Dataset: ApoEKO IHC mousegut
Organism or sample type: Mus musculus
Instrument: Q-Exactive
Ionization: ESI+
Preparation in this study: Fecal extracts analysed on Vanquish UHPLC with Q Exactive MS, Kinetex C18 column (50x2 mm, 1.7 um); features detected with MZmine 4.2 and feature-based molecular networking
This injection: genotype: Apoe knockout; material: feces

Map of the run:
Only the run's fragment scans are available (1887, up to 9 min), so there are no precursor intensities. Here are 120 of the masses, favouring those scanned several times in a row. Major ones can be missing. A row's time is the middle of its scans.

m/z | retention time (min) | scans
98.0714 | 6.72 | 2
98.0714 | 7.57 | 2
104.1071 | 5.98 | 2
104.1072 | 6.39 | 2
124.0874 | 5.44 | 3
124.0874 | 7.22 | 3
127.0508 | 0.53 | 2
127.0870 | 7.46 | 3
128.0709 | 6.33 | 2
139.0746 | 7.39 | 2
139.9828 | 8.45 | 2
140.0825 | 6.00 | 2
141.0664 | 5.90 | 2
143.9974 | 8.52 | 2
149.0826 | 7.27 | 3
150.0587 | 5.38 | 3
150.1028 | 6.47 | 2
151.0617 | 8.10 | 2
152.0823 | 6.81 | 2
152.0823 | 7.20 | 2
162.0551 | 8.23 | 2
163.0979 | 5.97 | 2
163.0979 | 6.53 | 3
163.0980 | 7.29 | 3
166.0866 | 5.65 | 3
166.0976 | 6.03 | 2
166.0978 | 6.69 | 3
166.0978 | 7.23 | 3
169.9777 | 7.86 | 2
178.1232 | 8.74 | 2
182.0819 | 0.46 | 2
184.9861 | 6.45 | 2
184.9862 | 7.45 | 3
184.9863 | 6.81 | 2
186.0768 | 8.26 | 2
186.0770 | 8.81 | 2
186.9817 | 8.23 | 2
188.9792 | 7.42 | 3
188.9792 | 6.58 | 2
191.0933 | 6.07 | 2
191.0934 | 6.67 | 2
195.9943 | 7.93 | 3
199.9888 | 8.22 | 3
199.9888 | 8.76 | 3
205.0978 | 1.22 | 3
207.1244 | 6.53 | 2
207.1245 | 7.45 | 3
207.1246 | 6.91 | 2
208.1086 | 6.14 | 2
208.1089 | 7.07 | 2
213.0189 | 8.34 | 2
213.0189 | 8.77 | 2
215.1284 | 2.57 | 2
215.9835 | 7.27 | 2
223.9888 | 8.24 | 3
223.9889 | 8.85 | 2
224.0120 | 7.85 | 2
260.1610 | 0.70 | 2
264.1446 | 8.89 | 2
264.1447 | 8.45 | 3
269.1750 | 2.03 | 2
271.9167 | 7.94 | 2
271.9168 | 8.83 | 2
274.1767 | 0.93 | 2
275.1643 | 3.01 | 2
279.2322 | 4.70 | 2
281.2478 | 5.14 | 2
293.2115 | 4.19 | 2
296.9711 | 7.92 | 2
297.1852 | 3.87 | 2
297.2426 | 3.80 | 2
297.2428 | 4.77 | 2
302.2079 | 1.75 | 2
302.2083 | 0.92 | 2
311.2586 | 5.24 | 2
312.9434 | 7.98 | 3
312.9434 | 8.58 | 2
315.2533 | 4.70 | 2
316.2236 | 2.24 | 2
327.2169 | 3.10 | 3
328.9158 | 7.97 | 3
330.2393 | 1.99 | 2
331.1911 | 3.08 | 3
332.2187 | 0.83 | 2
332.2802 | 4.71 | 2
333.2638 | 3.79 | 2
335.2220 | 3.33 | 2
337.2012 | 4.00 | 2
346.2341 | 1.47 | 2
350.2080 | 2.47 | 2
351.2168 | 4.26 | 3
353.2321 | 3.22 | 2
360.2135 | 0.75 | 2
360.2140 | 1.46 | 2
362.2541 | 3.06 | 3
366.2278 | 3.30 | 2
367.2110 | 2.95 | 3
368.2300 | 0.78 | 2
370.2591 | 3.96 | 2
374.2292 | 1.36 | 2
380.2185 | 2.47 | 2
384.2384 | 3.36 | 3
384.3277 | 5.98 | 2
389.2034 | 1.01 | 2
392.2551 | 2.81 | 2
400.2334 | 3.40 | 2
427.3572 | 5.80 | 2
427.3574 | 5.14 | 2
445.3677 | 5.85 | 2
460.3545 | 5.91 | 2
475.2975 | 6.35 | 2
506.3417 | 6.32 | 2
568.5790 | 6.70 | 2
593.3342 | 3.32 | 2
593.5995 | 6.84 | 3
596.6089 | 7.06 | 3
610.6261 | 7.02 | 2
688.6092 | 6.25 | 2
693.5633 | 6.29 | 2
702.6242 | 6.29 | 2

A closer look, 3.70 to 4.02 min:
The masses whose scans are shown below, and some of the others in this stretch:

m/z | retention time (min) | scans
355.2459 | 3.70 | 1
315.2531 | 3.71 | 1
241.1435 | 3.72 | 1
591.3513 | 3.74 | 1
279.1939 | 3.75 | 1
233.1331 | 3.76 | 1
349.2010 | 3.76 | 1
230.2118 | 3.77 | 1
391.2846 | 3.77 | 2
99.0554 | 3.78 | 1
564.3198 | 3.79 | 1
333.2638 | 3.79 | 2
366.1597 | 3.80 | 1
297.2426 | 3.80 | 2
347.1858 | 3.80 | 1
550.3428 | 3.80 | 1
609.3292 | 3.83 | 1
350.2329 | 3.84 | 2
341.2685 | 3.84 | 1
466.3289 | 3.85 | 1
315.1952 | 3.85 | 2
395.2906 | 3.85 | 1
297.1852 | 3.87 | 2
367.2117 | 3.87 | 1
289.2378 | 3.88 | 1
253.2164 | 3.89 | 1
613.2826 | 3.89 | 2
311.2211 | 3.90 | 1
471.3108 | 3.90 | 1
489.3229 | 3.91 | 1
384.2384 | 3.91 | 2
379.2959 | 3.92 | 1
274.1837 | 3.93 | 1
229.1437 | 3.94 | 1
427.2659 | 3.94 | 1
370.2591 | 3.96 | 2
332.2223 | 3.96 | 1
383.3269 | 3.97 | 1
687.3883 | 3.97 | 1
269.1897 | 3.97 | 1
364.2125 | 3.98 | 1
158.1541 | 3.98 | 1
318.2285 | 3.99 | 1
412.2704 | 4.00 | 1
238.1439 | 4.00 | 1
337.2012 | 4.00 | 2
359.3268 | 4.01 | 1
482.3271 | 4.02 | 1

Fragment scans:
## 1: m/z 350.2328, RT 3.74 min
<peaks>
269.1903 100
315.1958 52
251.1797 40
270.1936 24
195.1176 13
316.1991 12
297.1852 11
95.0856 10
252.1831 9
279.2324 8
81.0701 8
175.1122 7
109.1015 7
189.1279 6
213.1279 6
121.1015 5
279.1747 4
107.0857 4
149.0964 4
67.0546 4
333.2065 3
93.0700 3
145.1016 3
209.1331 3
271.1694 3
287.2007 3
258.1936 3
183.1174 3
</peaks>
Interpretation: Likely formula C20H28O4 ([M+NH4]+, ion C20H32NO4+). Estimated probability 0.98.
Annotated peaks:
315.1958 C20H27O3+ (H2O + NH3 lost)
297.1852 C20H25O2+ (2 H2O + NH3 lost)
279.2324 C18H31O2+ (C2HNO2 lost)
269.1903 C19H25O+
251.1797 C19H23+
189.1279 C13H17O+
175.1122 C12H15O+
121.1015 C9H13+
109.1015 C8H13+
95.0856 C7H11+
81.0701 C6H9+

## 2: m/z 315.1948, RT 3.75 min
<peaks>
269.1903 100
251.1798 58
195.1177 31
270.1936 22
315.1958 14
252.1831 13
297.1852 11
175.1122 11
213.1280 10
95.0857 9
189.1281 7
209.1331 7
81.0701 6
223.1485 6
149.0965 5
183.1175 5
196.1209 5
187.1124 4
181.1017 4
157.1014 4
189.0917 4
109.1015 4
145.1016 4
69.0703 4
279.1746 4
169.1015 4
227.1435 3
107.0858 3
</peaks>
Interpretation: Elutes with scan 1, and the two masses fit one molecule, C20H28O4, as [M+NH4]+ there and [M+H-H2O]+ here. That would make the ion C20H27O3+.
Annotated peaks:
315.1958 C20H27O3+ precursor
297.1852 C20H25O2+ (H2O lost)
269.1903 C19H25O+ (CH2O2 lost)
251.1798 C19H23+ (CH2O2 + H2O lost)
223.1485 C17H19+ (C3H8O3 lost)
213.1280 C15H17O+
209.1331 C16H17+
195.1177 C15H15+
189.1281 C13H17O+
189.0917 C12H13O2+
187.1124 C13H15O+
183.1175 C14H15+
181.1017 C14H13+
175.1122 C12H15O+
157.1014 C12H13+
149.0965 C10H13O+
95.0857 C7H11+
81.0701 C6H9+

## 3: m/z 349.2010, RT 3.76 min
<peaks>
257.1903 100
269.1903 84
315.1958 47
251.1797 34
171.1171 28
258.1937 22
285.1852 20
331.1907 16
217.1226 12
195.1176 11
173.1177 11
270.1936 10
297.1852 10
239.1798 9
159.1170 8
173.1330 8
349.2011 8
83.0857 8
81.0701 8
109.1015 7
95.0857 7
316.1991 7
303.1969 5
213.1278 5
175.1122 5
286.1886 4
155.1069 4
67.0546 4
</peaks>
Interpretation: The ion is C20H29O5+. Estimated probability 1.00.
Annotated peaks:
349.2011 C20H29O5+ precursor
331.1907 C20H27O4+ (H2O lost)
303.1969 C19H27O3+ (CH2O2 lost)
285.1852 C19H25O2+ (CH2O2 + H2O lost)
269.1903 C19H25O+ (CH4O4 lost)
257.1903 C18H25O+ (C2H4O4 lost)
251.1797 C19H23+
239.1798 C18H23+
217.1226 C14H17O2+
213.1278 C15H17O+
175.1122 C12H15O+
173.1330 C13H17+
173.1177 C9H17O3+
171.1171 C13H15+
159.1170 C12H15+
155.1069 C9H15O2+
109.1015 C8H13+
95.0857 C7H11+
83.0857 C6H11+
81.0701 C6H9+
67.0546 C5H7+

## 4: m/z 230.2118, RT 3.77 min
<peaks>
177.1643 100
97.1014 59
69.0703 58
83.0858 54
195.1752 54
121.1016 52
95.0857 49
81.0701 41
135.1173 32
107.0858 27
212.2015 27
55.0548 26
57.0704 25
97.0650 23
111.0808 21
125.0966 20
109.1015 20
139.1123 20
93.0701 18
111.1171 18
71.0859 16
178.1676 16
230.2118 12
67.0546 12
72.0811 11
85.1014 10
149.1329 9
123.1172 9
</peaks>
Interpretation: The ion is C13H28NO2+. Estimated probability 0.99.
Annotated peaks:
230.2118 C13H28NO2+ precursor
212.2015 C13H26NO+ (H2O lost)
195.1752 C13H23O+ (H2O + NH3 lost)
177.1643 C13H21+ (2 H2O + NH3 lost)
149.1329 C11H17+
135.1173 C10H15+
125.0966 C8H13O+
123.1172 C9H15+
121.1016 C9H13+
111.1171 C8H15+
111.0808 C7H11O+
109.1015 C8H13+
107.0858 C8H11+
97.1014 C7H13+
97.0650 C6H9O+
95.0857 C7H11+
93.0701 C7H9+
85.1014 C6H13+
83.0858 C6H11+
81.0701 C6H9+
72.0811 C4H10N+
71.0859 C5H11+
69.0703 C5H9+
67.0546 C5H7+
57.0704 C4H9+
55.0548 C4H7+

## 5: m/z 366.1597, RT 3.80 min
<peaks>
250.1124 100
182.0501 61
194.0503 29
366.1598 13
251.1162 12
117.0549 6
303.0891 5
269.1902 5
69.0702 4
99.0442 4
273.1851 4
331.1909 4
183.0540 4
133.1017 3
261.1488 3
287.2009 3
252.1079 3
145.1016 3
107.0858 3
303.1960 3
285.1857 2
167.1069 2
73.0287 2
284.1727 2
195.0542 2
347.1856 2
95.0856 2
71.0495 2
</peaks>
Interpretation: Likely formula C16H23N5O3S ([M+H]+, ion C16H24N5O3S+). Estimated probability 0.91. Likely class: Purine nucleosides.
Annotated peaks:
366.1598 C16H24N5O3S+ precursor
250.1124 C11H16N5S+
194.0503 C7H8N5S+
182.0501 C6H8N5S+
117.0549 C5H9O3+
99.0442 C5H7O2+
69.0702 C5H9+
Possible structures for C16H23N5O3S [M+H]+ (probability):
19% CSc1nc(NCC=C(C)C)c2ncn(C3CC(O)C(CO)O3)c2n1 (in silico)
81% something else

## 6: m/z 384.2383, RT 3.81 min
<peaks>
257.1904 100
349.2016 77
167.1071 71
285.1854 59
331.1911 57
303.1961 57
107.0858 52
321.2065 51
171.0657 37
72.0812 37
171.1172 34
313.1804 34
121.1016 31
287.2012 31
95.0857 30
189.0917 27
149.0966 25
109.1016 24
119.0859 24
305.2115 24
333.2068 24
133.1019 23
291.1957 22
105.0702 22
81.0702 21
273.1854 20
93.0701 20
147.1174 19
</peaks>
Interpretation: The ion is C20H34NO6+. Estimated probability 0.94.
Annotated peaks:
349.2016 C20H29O5+ (H2O + NH3 lost)
331.1911 C20H27O4+ (2 H2O + NH3 lost)
321.2065 C19H29O4+ (CH5NO2 lost)
313.1804 C20H25O3+
305.2115 C19H29O3+ (CH5NO3 lost)
303.1961 C19H27O3+
291.1957 C18H27O3+ (C2H7NO3 lost)
287.2012 C19H27O2+
285.1854 C19H25O2+
273.1854 C18H25O2+
257.1904 C18H25O+
189.0917 C12H13O2+
171.1172 C13H15+
171.0657 C8H11O4+
167.1071 C10H15O2+
149.0966 C10H13O+
147.1174 C11H15+
133.1019 C10H13+
121.1016 C9H13+
119.0859 C9H11+
109.1016 C8H13+
107.0858 C8H11+
105.0702 C8H9+
95.0857 C7H11+
93.0701 C7H9+
81.0702 C6H9+

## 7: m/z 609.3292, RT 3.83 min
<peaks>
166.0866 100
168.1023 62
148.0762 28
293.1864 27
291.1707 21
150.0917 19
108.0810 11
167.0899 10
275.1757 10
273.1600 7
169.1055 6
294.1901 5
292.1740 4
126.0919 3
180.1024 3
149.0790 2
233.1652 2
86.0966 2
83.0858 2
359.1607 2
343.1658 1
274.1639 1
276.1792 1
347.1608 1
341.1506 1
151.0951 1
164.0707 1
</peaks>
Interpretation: The ion is C33H45N4O7+. Estimated probability 0.96. Likely class: Tetrapyrroles and derivatives.
Annotated peaks:
293.1864 C16H25N2O3+
291.1707 C16H23N2O3+
275.1757 C16H23N2O2+
273.1600 C16H21N2O2+
168.1023 C9H14NO2+
166.0866 C9H12NO2+
150.0917 C9H12NO+
148.0762 C9H10NO+
108.0810 C7H10N+

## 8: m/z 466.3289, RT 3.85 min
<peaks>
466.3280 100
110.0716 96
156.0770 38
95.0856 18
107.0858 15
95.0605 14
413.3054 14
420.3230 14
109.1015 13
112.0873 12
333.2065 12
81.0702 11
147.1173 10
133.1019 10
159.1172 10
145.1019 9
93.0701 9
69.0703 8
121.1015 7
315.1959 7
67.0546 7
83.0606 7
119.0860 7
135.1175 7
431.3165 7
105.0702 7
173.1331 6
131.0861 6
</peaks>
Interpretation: Tentative composition C25H44N3O5+. Estimated probability 0.53.
Annotated peaks:
466.3280 C25H44N3O5+ precursor
420.3230 C24H42N3O3+ (CH2O2 lost)
413.3054 C25H39N3O2+•
333.2065 C20H29O4+
173.1331 C13H17+
159.1172 C12H15+
156.0770 C6H10N3O2+
147.1173 C11H15+
145.1019 C11H13+
135.1175 C10H15+
133.1019 C10H13+
131.0861 C10H11+
121.1015 C9H13+
119.0860 C9H11+
112.0873 C5H10N3+
110.0716 C5H8N3+
109.1015 C8H13+
107.0858 C8H11+
105.0702 C8H9+
95.0856 C7H11+
95.0605 C5H7N2+
93.0701 C7H9+
83.0606 C4H7N2+
81.0702 C6H9+
69.0703 C5H9+
67.0546 C5H7+
Possible structures for C25H43N3O5 [M+H]+ (probability):
10% O=C(O)CCCCCCCCCCCCCCCCCC(=O)NC(Cc1cnc[nH]1)C(=O)O (in silico)
90% something else

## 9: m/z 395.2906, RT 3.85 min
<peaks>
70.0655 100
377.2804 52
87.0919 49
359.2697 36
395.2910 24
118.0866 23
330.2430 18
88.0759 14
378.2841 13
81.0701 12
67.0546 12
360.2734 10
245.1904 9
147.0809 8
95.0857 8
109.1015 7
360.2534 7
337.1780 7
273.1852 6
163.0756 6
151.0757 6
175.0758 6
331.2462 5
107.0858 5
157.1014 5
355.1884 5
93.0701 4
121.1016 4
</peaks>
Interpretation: Likely formula C22H38N2O4 ([M+H]+, ion C22H39N2O4+). Estimated probability 0.83.
Annotated peaks:
395.2910 C22H39N2O4+ precursor
377.2804 C22H37N2O3+ (H2O lost)
360.2534 C22H34NO3+ (H2O + NH3 lost)
359.2697 C22H35N2O2+ (2 H2O lost)
330.2430 C21H32NO2+
245.1904 C17H25O+
175.0758 C11H11O2+
163.0756 C10H11O2+
157.1014 C12H13+
151.0757 C9H11O2+
147.0809 C10H11O+
121.1016 C9H13+
118.0866 C5H12NO2+
109.1015 C8H13+
107.0858 C8H11+
95.0857 C7H11+
93.0701 C7H9+
88.0759 C4H10NO+
87.0919 C4H11N2+
81.0701 C6H9+
70.0655 C4H8N+
67.0546 C5H7+

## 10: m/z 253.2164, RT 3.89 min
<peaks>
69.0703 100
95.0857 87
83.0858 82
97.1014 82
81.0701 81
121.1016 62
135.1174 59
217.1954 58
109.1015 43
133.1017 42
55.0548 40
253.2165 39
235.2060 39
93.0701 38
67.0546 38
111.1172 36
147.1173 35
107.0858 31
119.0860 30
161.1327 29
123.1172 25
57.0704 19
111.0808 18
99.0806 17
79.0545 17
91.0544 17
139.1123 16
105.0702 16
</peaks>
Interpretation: The ion is C16H29O2+. Estimated probability 1.00. Likely class: Fatty Acyls.
Annotated peaks:
253.2165 C16H29O2+ precursor
235.2060 C16H27O+ (H2O lost)
217.1954 C16H25+ (2 H2O lost)
139.1123 C9H15O+
135.1174 C10H15+
133.1017 C10H13+
123.1172 C9H15+
121.1016 C9H13+
119.0860 C9H11+
111.1172 C8H15+
111.0808 C7H11O+
109.1015 C8H13+
107.0858 C8H11+
105.0702 C8H9+
99.0806 C6H11O+
97.1014 C7H13+
95.0857 C7H11+
93.0701 C7H9+
91.0544 C7H7+
83.0858 C6H11+
81.0701 C6H9+
79.0545 C6H7+
69.0703 C5H9+
67.0546 C5H7+
57.0704 C4H9+
55.0548 C4H7+

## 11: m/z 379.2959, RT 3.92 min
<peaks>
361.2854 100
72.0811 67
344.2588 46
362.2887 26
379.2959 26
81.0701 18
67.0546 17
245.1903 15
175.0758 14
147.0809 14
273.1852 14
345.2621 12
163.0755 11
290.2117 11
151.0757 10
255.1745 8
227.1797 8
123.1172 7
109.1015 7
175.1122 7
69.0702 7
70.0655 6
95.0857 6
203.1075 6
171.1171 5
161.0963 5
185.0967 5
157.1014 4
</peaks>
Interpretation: Likely formula C22H38N2O3 ([M+H]+, ion C22H39N2O3+). Estimated probability 0.89.
Annotated peaks:
379.2959 C22H39N2O3+ precursor
361.2854 C22H37N2O2+ (H2O lost)
344.2588 C22H34NO2+ (H2O + NH3 lost)
290.2117 C18H28NO2+ (C4H11NO lost)
245.1903 C17H25O+
203.1075 C13H15O2+
185.0967 C13H13O+
175.1122 C12H15O+
175.0758 C11H11O2+
171.1171 C13H15+
163.0755 C10H11O2+
161.0963 C11H13O+
157.1014 C12H13+
151.0757 C9H11O2+
147.0809 C10H11O+
123.1172 C9H15+
109.1015 C8H13+
95.0857 C7H11+
81.0701 C6H9+
72.0811 C4H10N+
70.0655 C4H8N+
69.0702 C5H9+
67.0546 C5H7+

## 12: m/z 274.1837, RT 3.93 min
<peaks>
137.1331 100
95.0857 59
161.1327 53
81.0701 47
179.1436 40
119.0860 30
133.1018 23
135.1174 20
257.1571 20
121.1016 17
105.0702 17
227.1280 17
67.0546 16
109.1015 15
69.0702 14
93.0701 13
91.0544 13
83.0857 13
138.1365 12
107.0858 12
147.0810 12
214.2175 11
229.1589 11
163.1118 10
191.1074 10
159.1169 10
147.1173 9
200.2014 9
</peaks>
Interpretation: Tentative composition C14H28NO2S+. Estimated probability 0.71.
Annotated peaks:
257.1571 C14H25O2S+ (NH3 lost)
214.2175 C13H28NO+ (COS lost)
200.2014 C12H26NO+ (C2H2OS lost)
179.1436 C12H19O+
163.1118 C11H15O+
161.1327 C12H17+
159.1169 C12H15+
147.1173 C11H15+
147.0810 C10H11O+
137.1331 C10H17+
135.1174 C10H15+
133.1018 C10H13+
121.1016 C9H13+
119.0860 C9H11+
109.1015 C8H13+
107.0858 C8H11+
105.0702 C8H9+
95.0857 C7H11+
93.0701 C7H9+
91.0544 C7H7+
83.0857 C6H11+
81.0701 C6H9+
69.0702 C5H9+
67.0546 C5H7+

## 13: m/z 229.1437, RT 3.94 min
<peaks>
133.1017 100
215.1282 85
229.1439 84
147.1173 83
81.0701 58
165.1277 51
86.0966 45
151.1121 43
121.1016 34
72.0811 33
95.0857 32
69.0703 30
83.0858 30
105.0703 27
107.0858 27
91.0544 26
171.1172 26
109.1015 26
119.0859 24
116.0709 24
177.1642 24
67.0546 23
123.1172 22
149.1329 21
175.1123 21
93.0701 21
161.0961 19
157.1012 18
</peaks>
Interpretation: Precursor loses 3 H2O to 175.1123, CH2O2 + H2O to 165.1277, C6H10O4 to 83.0858. Fragments with one fitting formula: 149.1329 C11H17+, 123.1172 C9H15+, 121.1016 C9H13+, 109.1015 C8H13+, 107.0858 C8H11+, 95.0857 C7H11+, 93.0701 C7H9+, 86.0966 C5H12N+, 83.0858 C6H11+, 81.0701 C6H9+, 72.0811 C4H10N+, 69.0703 C5H9+, 67.0546 C5H7+. Possible markers: 86.0966 (leucine or isoleucine immonium).

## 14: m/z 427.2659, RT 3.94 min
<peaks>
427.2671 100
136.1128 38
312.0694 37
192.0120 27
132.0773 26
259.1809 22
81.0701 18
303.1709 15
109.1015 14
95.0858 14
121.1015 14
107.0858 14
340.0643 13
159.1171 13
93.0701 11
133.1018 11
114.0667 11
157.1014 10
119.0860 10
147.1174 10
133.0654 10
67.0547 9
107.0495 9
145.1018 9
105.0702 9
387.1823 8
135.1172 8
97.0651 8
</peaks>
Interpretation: Fragments with one fitting formula: 159.1171 C12H15+, 157.1014 C12H13+, 147.1174 C11H15+, 145.1018 C11H13+, 136.1128 C9H14N+, 135.1172 C10H15+, 133.1018 C10H13+, 121.1015 C9H13+, 119.0860 C9H11+, 109.1015 C8H13+, 107.0858 C8H11+, 107.0495 C7H7O+, 105.0702 C8H9+, 97.0651 C6H9O+, 95.0858 C7H11+, 93.0701 C7H9+, 81.0701 C6H9+, 67.0547 C5H7+.

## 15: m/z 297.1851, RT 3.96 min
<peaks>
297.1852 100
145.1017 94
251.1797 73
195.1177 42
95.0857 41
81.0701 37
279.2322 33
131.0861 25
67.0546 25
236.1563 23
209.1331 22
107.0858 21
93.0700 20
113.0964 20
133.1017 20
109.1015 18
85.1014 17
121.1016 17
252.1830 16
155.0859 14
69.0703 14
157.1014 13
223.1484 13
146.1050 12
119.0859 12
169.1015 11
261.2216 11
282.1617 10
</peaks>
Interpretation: The ion is C20H25O2+. Estimated probability 1.00. Likely class: Prenol lipids.
Annotated peaks:
297.1852 C20H25O2+ precursor
282.1617 C19H22O2+•
251.1797 C19H23+ (CH2O2 lost)
236.1563 C18H20+•
223.1484 C17H19+ (C3H6O2 lost)
209.1331 C16H17+ (C4H8O2 lost)
195.1177 C15H15+
169.1015 C13H13+
157.1014 C12H13+
155.0859 C12H11+
145.1017 C11H13+
133.1017 C10H13+
131.0861 C10H11+
121.1016 C9H13+
119.0859 C9H11+
113.0964 C7H13O+
109.1015 C8H13+
107.0858 C8H11+
95.0857 C7H11+
93.0700 C7H9+
85.1014 C6H13+
81.0701 C6H9+
69.0703 C5H9+
67.0546 C5H7+

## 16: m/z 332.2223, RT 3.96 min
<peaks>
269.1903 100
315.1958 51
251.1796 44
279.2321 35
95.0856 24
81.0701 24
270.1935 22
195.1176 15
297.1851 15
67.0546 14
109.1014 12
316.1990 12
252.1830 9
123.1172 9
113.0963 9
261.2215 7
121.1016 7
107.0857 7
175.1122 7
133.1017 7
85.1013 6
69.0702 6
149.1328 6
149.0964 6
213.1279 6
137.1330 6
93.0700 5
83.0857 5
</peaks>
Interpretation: Likely formula C20H26O3 ([M+NH4]+, ion C20H30NO3+). Estimated probability 0.98.
Annotated peaks:
315.1958 C20H27O3+ (NH3 lost)
297.1851 C20H25O2+ (H2O + NH3 lost)
269.1903 C19H25O+ (CH5NO2 lost)
261.2215 C18H29O+ (C2HNO2 lost)
251.1796 C19H23+
213.1279 C15H17O+
175.1122 C12H15O+
149.1328 C11H17+
149.0964 C10H13O+
137.1330 C10H17+
133.1017 C10H13+
123.1172 C9H15+
121.1016 C9H13+
113.0963 C7H13O+
109.1014 C8H13+
107.0857 C8H11+
95.0856 C7H11+
93.0700 C7H9+
85.1013 C6H13+
83.0857 C6H11+
81.0701 C6H9+
69.0702 C5H9+
67.0546 C5H7+

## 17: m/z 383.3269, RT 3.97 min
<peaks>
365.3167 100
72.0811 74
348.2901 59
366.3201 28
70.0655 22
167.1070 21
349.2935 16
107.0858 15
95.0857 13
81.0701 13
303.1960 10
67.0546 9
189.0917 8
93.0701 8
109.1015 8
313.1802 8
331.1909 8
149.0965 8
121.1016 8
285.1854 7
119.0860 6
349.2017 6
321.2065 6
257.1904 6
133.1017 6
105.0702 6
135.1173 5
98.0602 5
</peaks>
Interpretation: Likely formula C22H42N2O3 ([M+H]+, ion C22H43N2O3+). Estimated probability 0.95.
Annotated peaks:
365.3167 C22H41N2O2+ (H2O lost)
348.2901 C22H38NO2+ (H2O + NH3 lost)
189.0917 C12H13O2+
167.1070 C10H15O2+
149.0965 C10H13O+
135.1173 C10H15+
133.1017 C10H13+
121.1016 C9H13+
119.0860 C9H11+
109.1015 C8H13+
107.0858 C8H11+
105.0702 C8H9+
98.0602 C5H8NO+
95.0857 C7H11+
93.0701 C7H9+
81.0701 C6H9+
72.0811 C4H10N+
70.0655 C4H8N+
67.0546 C5H7+

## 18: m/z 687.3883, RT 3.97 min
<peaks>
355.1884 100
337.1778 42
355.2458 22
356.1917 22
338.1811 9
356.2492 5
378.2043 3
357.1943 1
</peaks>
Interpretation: The ion is C40H56NaO8+. Estimated probability 0.96.
Annotated peaks:
355.2458 C18H36NaO5+
355.1884 C20H28NaO4+
337.1778 C20H26NaO3+

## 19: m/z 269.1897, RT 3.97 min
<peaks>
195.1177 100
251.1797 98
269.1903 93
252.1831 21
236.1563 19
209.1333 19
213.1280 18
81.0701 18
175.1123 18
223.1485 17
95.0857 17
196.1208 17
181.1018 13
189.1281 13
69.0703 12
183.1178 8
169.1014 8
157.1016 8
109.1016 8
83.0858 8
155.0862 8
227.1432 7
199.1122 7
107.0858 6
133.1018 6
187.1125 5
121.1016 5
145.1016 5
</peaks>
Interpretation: The ion is C19H25O+. Estimated probability 1.00.
Annotated peaks:
269.1903 C19H25O+ precursor
251.1797 C19H23+ (H2O lost)
236.1563 C18H20+•
227.1432 C16H19O+ (C3H6 lost)
223.1485 C17H19+ (C2H6O lost)
213.1280 C15H17O+ (C4H8 lost)
209.1333 C16H17+ (C3H8O lost)
199.1122 C14H15O+ (C5H10 lost)
195.1177 C15H15+ (C4H10O lost)
189.1281 C13H17O+ (C6H8 lost)
187.1125 C13H15O+ (C6H10 lost)
183.1178 C14H15+ (C5H10O lost)
181.1018 C14H13+ (C5H12O lost)
175.1123 C12H15O+ (C7H10 lost)
169.1014 C13H13+
157.1016 C12H13+
155.0862 C12H11+
145.1016 C11H13+
133.1018 C10H13+
121.1016 C9H13+
109.1016 C8H13+
107.0858 C8H11+
95.0857 C7H11+
83.0858 C6H11+
81.0701 C6H9+
69.0703 C5H9+

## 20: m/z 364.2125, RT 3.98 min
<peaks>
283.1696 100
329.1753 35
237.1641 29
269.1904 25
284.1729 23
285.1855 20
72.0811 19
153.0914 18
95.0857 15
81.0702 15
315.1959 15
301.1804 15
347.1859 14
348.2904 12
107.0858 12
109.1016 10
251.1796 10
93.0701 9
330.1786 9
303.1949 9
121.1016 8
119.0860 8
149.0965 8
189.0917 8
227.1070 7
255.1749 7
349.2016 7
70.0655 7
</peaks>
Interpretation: Likely formula C20H26O5 ([M+NH4]+, ion C20H30NO5+). Estimated probability 0.99.
Annotated peaks:
347.1859 C20H27O5+ (NH3 lost)
329.1753 C20H25O4+ (H2O + NH3 lost)
303.1949 C19H27O3+ (CH3NO2 lost)
301.1804 C19H25O3+ (CH5NO2 lost)
285.1855 C19H25O2+ (CH5NO3 lost)
283.1696 C19H23O2+
269.1904 C19H25O+ (CH5NO4 lost)
255.1749 C18H23O+
251.1796 C19H23+
237.1641 C18H21+
189.0917 C12H13O2+
153.0914 C9H13O2+
149.0965 C10H13O+
121.1016 C9H13+
119.0860 C9H11+
109.1016 C8H13+
107.0858 C8H11+
95.0857 C7H11+
93.0701 C7H9+
81.0702 C6H9+
Possible structures for C20H26O5 [M+NH4]+ (probability):
18% Gibberellin A37, C=C1CC23CC1CCC2C12CCC(O)C(C)(C(=O)OC1)C2C3C(=O)O
6% Gibberellin A64, C=C1C2CCC3C45CCCC(C)(C(=O)OC4)C5C(C(=O)O)C3(C2)C1O
6% C=C1CC23CCC1(O)CC2C12CCCC(C)(C(=O)OC1)C2C3C(=O)O
70% something else

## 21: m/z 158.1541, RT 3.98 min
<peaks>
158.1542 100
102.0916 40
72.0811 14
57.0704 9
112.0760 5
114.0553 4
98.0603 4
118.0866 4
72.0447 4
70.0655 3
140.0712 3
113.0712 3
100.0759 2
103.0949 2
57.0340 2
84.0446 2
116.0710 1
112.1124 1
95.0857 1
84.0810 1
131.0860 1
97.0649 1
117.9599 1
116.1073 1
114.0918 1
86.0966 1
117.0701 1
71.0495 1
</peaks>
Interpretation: Likely formula C9H19NO ([M+H]+, ion C9H20NO+). Estimated probability 0.93.
Annotated peaks:
158.1542 C9H20NO+ precursor
102.0916 C5H12NO+ (C4H8 lost)
100.0759 C5H10NO+ (C4H10 lost)
72.0811 C4H10N+ (C5H10O lost)
72.0447 C3H6NO+ (C6H14 lost)
70.0655 C4H8N+ (C5H12O lost)
57.0704 C4H9+
57.0340 C3H5O+
Possible structures for C9H19NO [M+H]+ (probability):
11% N,N-dibutylformamide, CCCCN(C=O)CCCC
4% N-(2-methylpropyl)pentanamide, CCCCC(=O)NCC(C)C
85% something else

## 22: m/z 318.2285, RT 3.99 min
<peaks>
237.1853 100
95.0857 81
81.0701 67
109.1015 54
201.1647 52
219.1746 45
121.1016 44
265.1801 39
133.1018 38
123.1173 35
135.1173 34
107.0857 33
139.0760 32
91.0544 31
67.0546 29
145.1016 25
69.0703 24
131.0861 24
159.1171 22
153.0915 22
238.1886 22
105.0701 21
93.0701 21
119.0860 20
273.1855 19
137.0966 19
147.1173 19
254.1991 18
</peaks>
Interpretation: Likely formula C16H28O5 ([M+NH4]+, ion C16H32NO5+). Estimated probability 0.95.
Annotated peaks:
265.1801 C16H25O3+ (2 H2O + NH3 lost)
237.1853 C15H25O2+
219.1746 C15H23O+
201.1647 C15H21+
159.1171 C12H15+
153.0915 C9H13O2+
147.1173 C11H15+
145.1016 C11H13+
139.0760 C8H11O2+
137.0966 C9H13O+
135.1173 C10H15+
133.1018 C10H13+
131.0861 C10H11+
123.1173 C9H15+
121.1016 C9H13+
119.0860 C9H11+
109.1015 C8H13+
107.0857 C8H11+
105.0701 C8H9+
95.0857 C7H11+
93.0701 C7H9+
91.0544 C7H7+
81.0701 C6H9+
69.0703 C5H9+
67.0546 C5H7+

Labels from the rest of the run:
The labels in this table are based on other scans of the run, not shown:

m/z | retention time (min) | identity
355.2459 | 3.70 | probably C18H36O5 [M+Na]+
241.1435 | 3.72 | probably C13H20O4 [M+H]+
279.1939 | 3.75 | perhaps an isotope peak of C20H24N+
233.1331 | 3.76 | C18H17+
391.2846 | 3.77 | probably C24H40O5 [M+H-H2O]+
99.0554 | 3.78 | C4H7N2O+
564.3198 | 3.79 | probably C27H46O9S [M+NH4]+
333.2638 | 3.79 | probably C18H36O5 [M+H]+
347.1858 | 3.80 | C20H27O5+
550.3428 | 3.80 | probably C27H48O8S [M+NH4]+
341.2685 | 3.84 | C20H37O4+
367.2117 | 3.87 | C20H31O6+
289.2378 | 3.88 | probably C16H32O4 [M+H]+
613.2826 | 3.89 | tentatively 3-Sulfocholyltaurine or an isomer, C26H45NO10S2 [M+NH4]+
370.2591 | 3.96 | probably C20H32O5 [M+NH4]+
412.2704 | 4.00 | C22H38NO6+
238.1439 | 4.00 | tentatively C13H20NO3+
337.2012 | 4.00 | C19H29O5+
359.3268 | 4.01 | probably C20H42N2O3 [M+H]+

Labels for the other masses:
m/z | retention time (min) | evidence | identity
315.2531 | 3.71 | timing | probably [M+H-H2O]+ of the molecule that gives 333.2638 (C18H36O5)
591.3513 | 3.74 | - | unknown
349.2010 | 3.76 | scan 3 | C20H29O5+
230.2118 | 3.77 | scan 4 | C13H28NO2+
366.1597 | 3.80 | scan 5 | probably C16H23N5O3S [M+H]+
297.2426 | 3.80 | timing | probably [M+H-2H2O]+ of the molecule that gives 333.2638 (C18H36O5)
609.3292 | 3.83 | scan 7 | C33H45N4O7+
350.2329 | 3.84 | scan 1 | probably C20H28O4 [M+NH4]+
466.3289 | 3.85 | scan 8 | tentatively C25H44N3O5+
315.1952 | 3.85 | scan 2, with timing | probably [M+H-H2O]+ of the molecule that gives 350.2329 (C20H28O4)
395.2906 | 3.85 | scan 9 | probably C22H38N2O4 [M+H]+
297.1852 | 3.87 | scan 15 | C20H25O2+
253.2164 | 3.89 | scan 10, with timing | probably [M+H-2H2O]+ of the molecule that gives 289.2378 (C16H32O4)
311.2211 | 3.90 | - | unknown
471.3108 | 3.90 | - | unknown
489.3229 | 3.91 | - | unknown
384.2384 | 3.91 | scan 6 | C20H34NO6+
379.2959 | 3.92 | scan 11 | probably C22H38N2O3 [M+H]+
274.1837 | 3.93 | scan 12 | tentatively C14H28NO2S+
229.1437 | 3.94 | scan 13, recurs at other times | unknown (perhaps background, or a peak's tail)
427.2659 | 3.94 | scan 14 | unknown
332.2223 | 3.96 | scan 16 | probably C20H26O3 [M+NH4]+
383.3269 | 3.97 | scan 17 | probably C22H42N2O3 [M+H]+
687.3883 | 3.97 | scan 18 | C40H56NaO8+
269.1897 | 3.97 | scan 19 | C19H25O+
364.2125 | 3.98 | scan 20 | probably C20H26O5 [M+NH4]+
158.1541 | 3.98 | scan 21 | probably C9H19NO [M+H]+
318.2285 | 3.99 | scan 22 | probably C16H28O5 [M+NH4]+
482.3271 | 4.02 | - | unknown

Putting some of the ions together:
- At 3.79 min, 3 masses probably come from one molecule, C18H36O5: 333.2638 [M+H]+, 315.2531 [M+H-H2O]+ and 297.2426 [M+H-2H2O]+.
- At 3.84 min, 2 masses probably come from one molecule, C20H28O4: 350.2329 [M+NH4]+ and 315.1952 [M+H-H2O]+.
- At 3.88 min, 2 masses probably come from one molecule, C16H32O4: 289.2378 [M+H]+ and 253.2164 [M+H-2H2O]+.